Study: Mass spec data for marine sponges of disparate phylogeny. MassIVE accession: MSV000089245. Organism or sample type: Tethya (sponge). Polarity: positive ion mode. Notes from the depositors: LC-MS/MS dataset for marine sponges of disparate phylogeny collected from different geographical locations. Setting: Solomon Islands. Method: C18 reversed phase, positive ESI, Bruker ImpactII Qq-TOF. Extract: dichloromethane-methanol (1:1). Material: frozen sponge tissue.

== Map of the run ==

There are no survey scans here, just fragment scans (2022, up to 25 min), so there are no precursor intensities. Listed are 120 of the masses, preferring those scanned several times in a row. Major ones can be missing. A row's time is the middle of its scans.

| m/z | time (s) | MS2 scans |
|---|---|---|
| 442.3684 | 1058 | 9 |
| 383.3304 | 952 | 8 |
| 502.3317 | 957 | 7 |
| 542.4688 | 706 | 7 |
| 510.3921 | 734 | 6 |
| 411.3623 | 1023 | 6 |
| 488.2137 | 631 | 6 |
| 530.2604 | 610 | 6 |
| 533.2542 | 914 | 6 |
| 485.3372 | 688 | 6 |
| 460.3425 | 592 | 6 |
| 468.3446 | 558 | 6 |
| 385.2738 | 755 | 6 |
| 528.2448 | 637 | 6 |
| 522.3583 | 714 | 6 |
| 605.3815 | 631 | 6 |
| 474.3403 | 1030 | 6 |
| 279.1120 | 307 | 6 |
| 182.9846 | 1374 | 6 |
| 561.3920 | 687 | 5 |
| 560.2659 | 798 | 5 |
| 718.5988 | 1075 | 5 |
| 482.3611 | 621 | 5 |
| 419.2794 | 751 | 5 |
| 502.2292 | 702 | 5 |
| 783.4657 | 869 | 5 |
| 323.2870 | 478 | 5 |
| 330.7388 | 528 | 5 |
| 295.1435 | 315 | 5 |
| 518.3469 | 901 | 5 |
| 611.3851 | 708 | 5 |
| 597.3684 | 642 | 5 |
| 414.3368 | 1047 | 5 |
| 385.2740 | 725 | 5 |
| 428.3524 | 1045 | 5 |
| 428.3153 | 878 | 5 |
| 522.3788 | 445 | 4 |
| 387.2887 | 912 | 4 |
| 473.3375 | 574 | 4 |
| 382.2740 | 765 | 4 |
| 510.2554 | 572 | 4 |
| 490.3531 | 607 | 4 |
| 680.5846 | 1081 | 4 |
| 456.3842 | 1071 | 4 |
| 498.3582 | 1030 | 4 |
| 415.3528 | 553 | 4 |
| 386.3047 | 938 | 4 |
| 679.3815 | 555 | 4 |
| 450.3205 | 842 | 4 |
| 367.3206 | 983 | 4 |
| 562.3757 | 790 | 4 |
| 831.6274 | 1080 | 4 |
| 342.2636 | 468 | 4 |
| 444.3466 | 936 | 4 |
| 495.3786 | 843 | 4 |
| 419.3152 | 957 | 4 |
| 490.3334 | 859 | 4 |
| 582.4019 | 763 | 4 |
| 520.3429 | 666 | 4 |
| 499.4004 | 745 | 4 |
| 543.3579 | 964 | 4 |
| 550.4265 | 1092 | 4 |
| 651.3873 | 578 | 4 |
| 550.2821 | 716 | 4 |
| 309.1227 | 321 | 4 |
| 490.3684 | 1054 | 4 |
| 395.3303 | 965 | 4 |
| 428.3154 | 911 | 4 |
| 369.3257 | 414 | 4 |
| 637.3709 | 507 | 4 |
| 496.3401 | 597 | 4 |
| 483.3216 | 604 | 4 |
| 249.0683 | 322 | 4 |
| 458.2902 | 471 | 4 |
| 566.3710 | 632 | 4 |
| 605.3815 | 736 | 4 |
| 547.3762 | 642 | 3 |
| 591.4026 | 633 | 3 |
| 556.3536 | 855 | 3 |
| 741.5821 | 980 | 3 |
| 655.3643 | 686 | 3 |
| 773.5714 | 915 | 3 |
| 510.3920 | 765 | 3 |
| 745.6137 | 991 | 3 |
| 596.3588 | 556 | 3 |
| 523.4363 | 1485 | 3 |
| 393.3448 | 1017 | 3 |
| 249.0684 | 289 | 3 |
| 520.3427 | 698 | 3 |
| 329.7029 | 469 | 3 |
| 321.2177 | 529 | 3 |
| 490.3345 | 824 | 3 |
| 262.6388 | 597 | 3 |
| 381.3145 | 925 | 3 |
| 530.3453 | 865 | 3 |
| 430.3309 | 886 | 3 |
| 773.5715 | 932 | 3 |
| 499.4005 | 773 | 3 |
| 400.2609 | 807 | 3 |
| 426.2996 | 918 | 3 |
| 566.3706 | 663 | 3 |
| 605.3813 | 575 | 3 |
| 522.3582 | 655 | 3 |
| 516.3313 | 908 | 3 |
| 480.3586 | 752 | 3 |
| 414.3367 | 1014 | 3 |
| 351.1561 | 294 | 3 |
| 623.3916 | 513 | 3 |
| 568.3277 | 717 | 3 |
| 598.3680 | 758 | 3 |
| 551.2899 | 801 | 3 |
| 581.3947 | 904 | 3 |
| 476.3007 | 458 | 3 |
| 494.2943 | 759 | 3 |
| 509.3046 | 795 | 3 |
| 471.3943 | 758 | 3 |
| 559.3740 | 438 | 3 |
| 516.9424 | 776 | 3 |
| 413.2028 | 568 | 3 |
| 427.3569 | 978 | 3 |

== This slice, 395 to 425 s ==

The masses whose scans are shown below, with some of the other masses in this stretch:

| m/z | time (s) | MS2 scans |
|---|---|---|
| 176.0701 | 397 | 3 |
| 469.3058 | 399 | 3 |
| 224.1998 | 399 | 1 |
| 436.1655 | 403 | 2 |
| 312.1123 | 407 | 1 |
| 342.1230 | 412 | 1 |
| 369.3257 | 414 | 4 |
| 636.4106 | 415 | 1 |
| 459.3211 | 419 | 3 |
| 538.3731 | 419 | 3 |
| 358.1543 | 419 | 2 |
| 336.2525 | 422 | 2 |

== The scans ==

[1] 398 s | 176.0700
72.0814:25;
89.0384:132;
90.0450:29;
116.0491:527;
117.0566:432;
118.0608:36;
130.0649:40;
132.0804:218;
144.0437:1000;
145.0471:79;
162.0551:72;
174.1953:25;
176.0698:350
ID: Likely formula C10H9NO2 ([M+H]+, ion C10H10NO2+). Estimated probability 0.99. Likely class: Indoles and derivatives.
Annotated peaks:
  89.0384 C7H5+
  116.0491 C8H6N+
  132.0804 C9H10N+
  144.0437 C9H6NO+
  162.0551 C9H8NO2+
  176.0698 C10H10NO2+ (precursor)

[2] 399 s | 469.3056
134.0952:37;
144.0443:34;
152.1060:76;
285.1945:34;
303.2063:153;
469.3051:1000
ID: Tentative formulas, best first: C28H41N2O4+ 0.36. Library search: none.

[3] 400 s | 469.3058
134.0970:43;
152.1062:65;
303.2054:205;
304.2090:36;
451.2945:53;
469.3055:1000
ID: Precursor loses H2O to 451.2945. By mass alone: 134.0970 C9H12N+. Formula: undetermined. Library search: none.

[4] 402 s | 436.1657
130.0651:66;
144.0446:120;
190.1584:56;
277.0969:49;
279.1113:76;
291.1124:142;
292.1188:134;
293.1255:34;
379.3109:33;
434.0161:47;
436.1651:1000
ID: By mass alone: 130.0651 C9H8N+. Often a marker: 130.0651 (indole methylene); isomers are possible. Tentative formulas, best first: C27H22N3O3+ 0.19. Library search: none.

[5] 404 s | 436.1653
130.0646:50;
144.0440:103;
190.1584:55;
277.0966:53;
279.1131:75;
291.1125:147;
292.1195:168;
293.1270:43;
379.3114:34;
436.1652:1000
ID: By mass alone: 130.0646 C9H8N+. Often a marker: 130.0646 (indole methylene); isomers are possible. Tentative formulas, best first: C27H22N3O3+ 0.19. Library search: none.

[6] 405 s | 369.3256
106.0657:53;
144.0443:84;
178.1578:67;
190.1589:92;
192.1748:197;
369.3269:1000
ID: Tentative composition C25H41N2+. Estimated probability 0.71.
Candidates for C25H40N2 [M+H]+, with the chance of each:
  1,4-bis(2-adamantyl)-1,4-diazepane, C1CN(C2C3CC4CC(C3)CC2C4)CCN(C2C3CC4CC(C3)CC2C4)C1, p=0.34
  C=C(C)C1CC=C(CN2CCCN(CC3=CCC(C(=C)C)CC3)CC2)CC1, p=0.12
  1,3-bis(1-tricyclo[5.3.1.03,9]undecanyl)imidazolidine, C1CC2CC3CC(N4CCN(C56CC7CCCC(C5)C(C7)C6)C4)(C2)CC3C1, p=0.05
  CC1(C)C2CC=C(CN3CCCN(CC4=CCC5CC4C5(C)C)CC3)C1C2, p=0.05
  CC1(C)C2C=C(CN3CCCN(CC4=CCC5CC4C5(C)C)CC3)CC1C2, p=0.03
  something else, p=0.41
Annotated peaks:
  106.0657 C7H8N+
  178.1578 C12H20N+
  190.1589 C13H20N+
  192.1748 C13H22N+
  369.3269 C25H41N2+ (precursor)

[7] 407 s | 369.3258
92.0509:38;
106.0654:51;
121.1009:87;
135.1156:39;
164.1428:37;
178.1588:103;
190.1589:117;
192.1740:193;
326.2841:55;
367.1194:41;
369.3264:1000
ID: Likely formula C25H40N2 ([M+H]+, ion C25H41N2+). Estimated probability 0.88.
Candidates for C25H40N2 [M+H]+, with the chance of each:
  Haliclonadiamine, C1=CC2C(CC3CCCCC32)NCCCNC2CC3CCCCC3C2C=C1, p=0.07
  1,4-bis(2-adamantyl)-1,4-diazepane, C1CN(C2C3CC4CC(C3)CC2C4)CCN(C2C3CC4CC(C3)CC2C4)C1, p=0.05
  1,3-bis(1-tricyclo[5.3.1.03,9]undecanyl)imidazolidine, C1CC2CC3CC(N4CCN(C56CC7CCCC(C5)C(C7)C6)C4)(C2)CC3C1, p=0.05
  something else, p=0.83
Annotated peaks:
  106.0654 C7H8N+
  164.1428 C11H18N+
  178.1588 C12H20N+
  190.1589 C13H20N+
  192.1740 C13H22N+
  326.2841 C23H36N+
  369.3264 C25H41N2+ (precursor)

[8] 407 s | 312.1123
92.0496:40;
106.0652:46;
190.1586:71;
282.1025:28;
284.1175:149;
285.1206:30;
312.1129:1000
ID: Tentative composition C20H14N3O+. Estimated probability 0.69.
Annotated peaks:
  92.0496 C6H6N+
  282.1025 C19H12N3+
  284.1175 C19H14N3+
  312.1129 C20H14N3O+ (precursor)

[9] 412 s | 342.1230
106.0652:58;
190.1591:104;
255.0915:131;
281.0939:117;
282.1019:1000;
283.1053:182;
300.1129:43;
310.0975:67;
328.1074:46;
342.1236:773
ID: Likely formula C21H15N3O2 ([M+H]+, ion C21H16N3O2+). Estimated probability 0.95.
Candidates for C21H15N3O2 [M+H]+, with the chance of each:
  COC(=O)c1cc2c([nH]c3ccccc32)c(-c2c[nH]c3ccccc23)n1, p=0.45
  COC(=O)c1cc2c([nH]c3ccccc32)c(-c2cc3ccccc3[nH]2)n1, p=0.17
  something else, p=0.38
Annotated peaks:
  106.0652 C7H8N+
  255.0915 C18H11N2+
  282.1019 C19H12N3+
  300.1129 C19H14N3O+
  310.0975 C20H12N3O+
  328.1074 C20H14N3O2+
  342.1236 C21H16N3O2+ (precursor)

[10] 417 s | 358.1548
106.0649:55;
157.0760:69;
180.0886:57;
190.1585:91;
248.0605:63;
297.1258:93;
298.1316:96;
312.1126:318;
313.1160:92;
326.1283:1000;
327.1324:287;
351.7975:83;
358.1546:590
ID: Precursor loses CH4O to 326.1283, C2H6O to 312.1126. By mass alone: 106.0649 C7H8N+. Tentative formulas, best first: C22H20N3O2+ 0.41. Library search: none.

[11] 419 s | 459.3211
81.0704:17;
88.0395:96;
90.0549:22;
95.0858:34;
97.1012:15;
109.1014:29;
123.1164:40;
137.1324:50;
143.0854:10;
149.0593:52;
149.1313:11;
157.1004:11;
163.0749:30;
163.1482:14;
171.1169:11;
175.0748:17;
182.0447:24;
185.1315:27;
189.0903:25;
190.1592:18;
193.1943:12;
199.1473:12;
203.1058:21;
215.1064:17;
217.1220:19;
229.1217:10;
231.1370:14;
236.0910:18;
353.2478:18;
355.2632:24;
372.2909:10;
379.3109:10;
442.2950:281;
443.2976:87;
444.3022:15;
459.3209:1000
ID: The ion is C27H43N2O4+. Estimated probability 0.97.
Annotated peaks:
  81.0704 C6H9+
  88.0395 C3H6NO2+
  90.0549 C3H8NO2+
  95.0858 C7H11+
  97.1012 C7H13+
  109.1014 C8H13+
  149.0593 C9H9O2+
  163.0749 C10H11O2+
  163.1482 C12H19+
  175.0748 C11H11O2+
  182.0447 C8H8NO4+
  185.1315 C14H17+
  189.0903 C12H13O2+
  190.1592 C13H20N+
  193.1943 C14H25+
  199.1473 C15H19+
  203.1058 C13H15O2+
  215.1064 C14H15O2+
  217.1220 C14H17O2+
  231.1370 C15H19O2+
  236.0910 C12H14NO4+
  353.2478 C24H33O2+
  355.2632 C24H35O2+
  442.2950 C27H40NO4+
  459.3209 C27H43N2O4+ (precursor)

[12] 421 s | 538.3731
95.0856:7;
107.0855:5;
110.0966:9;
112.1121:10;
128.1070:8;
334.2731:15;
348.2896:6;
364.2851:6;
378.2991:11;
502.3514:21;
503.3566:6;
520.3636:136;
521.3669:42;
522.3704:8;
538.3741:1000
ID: Tentative composition C30H52NO7+. Estimated probability 0.69.
Annotated peaks:
  95.0856 C7H11+
  110.0966 C7H12N+
  112.1121 C7H14N+
  128.1070 C7H14NO+
  334.2731 C21H36NO2+
  348.2896 C22H38NO2+
  364.2851 C22H38NO3+
  378.2991 C23H40NO3+
  502.3514 C30H48NO5+
  520.3636 C30H50NO6+
  538.3741 C30H52NO7+ (precursor)

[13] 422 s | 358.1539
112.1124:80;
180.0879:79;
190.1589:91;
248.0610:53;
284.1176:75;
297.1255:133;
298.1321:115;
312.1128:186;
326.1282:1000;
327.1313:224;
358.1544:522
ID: Precursor loses CH4O to 326.1282, C2H6O to 312.1128, C2H4O2 to 298.1321. By mass alone: 112.1124 C7H14N+. Tentative formulas, best first: C22H20N3O2+ 0.47. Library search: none.

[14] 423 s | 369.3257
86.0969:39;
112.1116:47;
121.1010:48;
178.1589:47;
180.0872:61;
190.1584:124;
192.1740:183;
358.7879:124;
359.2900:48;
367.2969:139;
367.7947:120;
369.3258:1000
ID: The ion is C25H41N2+. This scan alone may not settle the call.

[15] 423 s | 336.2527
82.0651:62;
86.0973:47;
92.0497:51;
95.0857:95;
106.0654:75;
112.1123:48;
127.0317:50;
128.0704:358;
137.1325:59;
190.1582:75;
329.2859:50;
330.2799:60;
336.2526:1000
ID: The ion is C20H34NO3+. Estimated probability 0.99.
Annotated peaks:
  82.0651 C5H8N+
  86.0973 C5H12N+
  92.0497 C6H6N+
  95.0857 C7H11+
  106.0654 C7H8N+
  112.1123 C7H14N+
  128.0704 C6H10NO2+
  190.1582 C13H20N+
  336.2526 C20H34NO3+ (precursor)

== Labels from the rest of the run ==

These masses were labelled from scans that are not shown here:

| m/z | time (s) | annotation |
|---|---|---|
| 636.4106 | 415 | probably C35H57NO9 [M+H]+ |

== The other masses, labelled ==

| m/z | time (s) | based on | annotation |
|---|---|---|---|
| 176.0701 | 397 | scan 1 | probably C10H9NO2 [M+H]+ |
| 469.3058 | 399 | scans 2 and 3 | unassigned |
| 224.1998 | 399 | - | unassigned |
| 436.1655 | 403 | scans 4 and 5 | unassigned |
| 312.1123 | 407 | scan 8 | tentatively C20H14N3O+ |
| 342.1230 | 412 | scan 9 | probably C21H15N3O2 [M+H]+ |
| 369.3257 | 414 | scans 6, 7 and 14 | probably C25H40N2 [M+H]+ |
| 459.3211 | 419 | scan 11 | C27H43N2O4+ |
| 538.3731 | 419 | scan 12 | tentatively C30H52NO7+ |
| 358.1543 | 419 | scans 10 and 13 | unassigned |
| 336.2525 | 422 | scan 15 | C20H34NO3+ |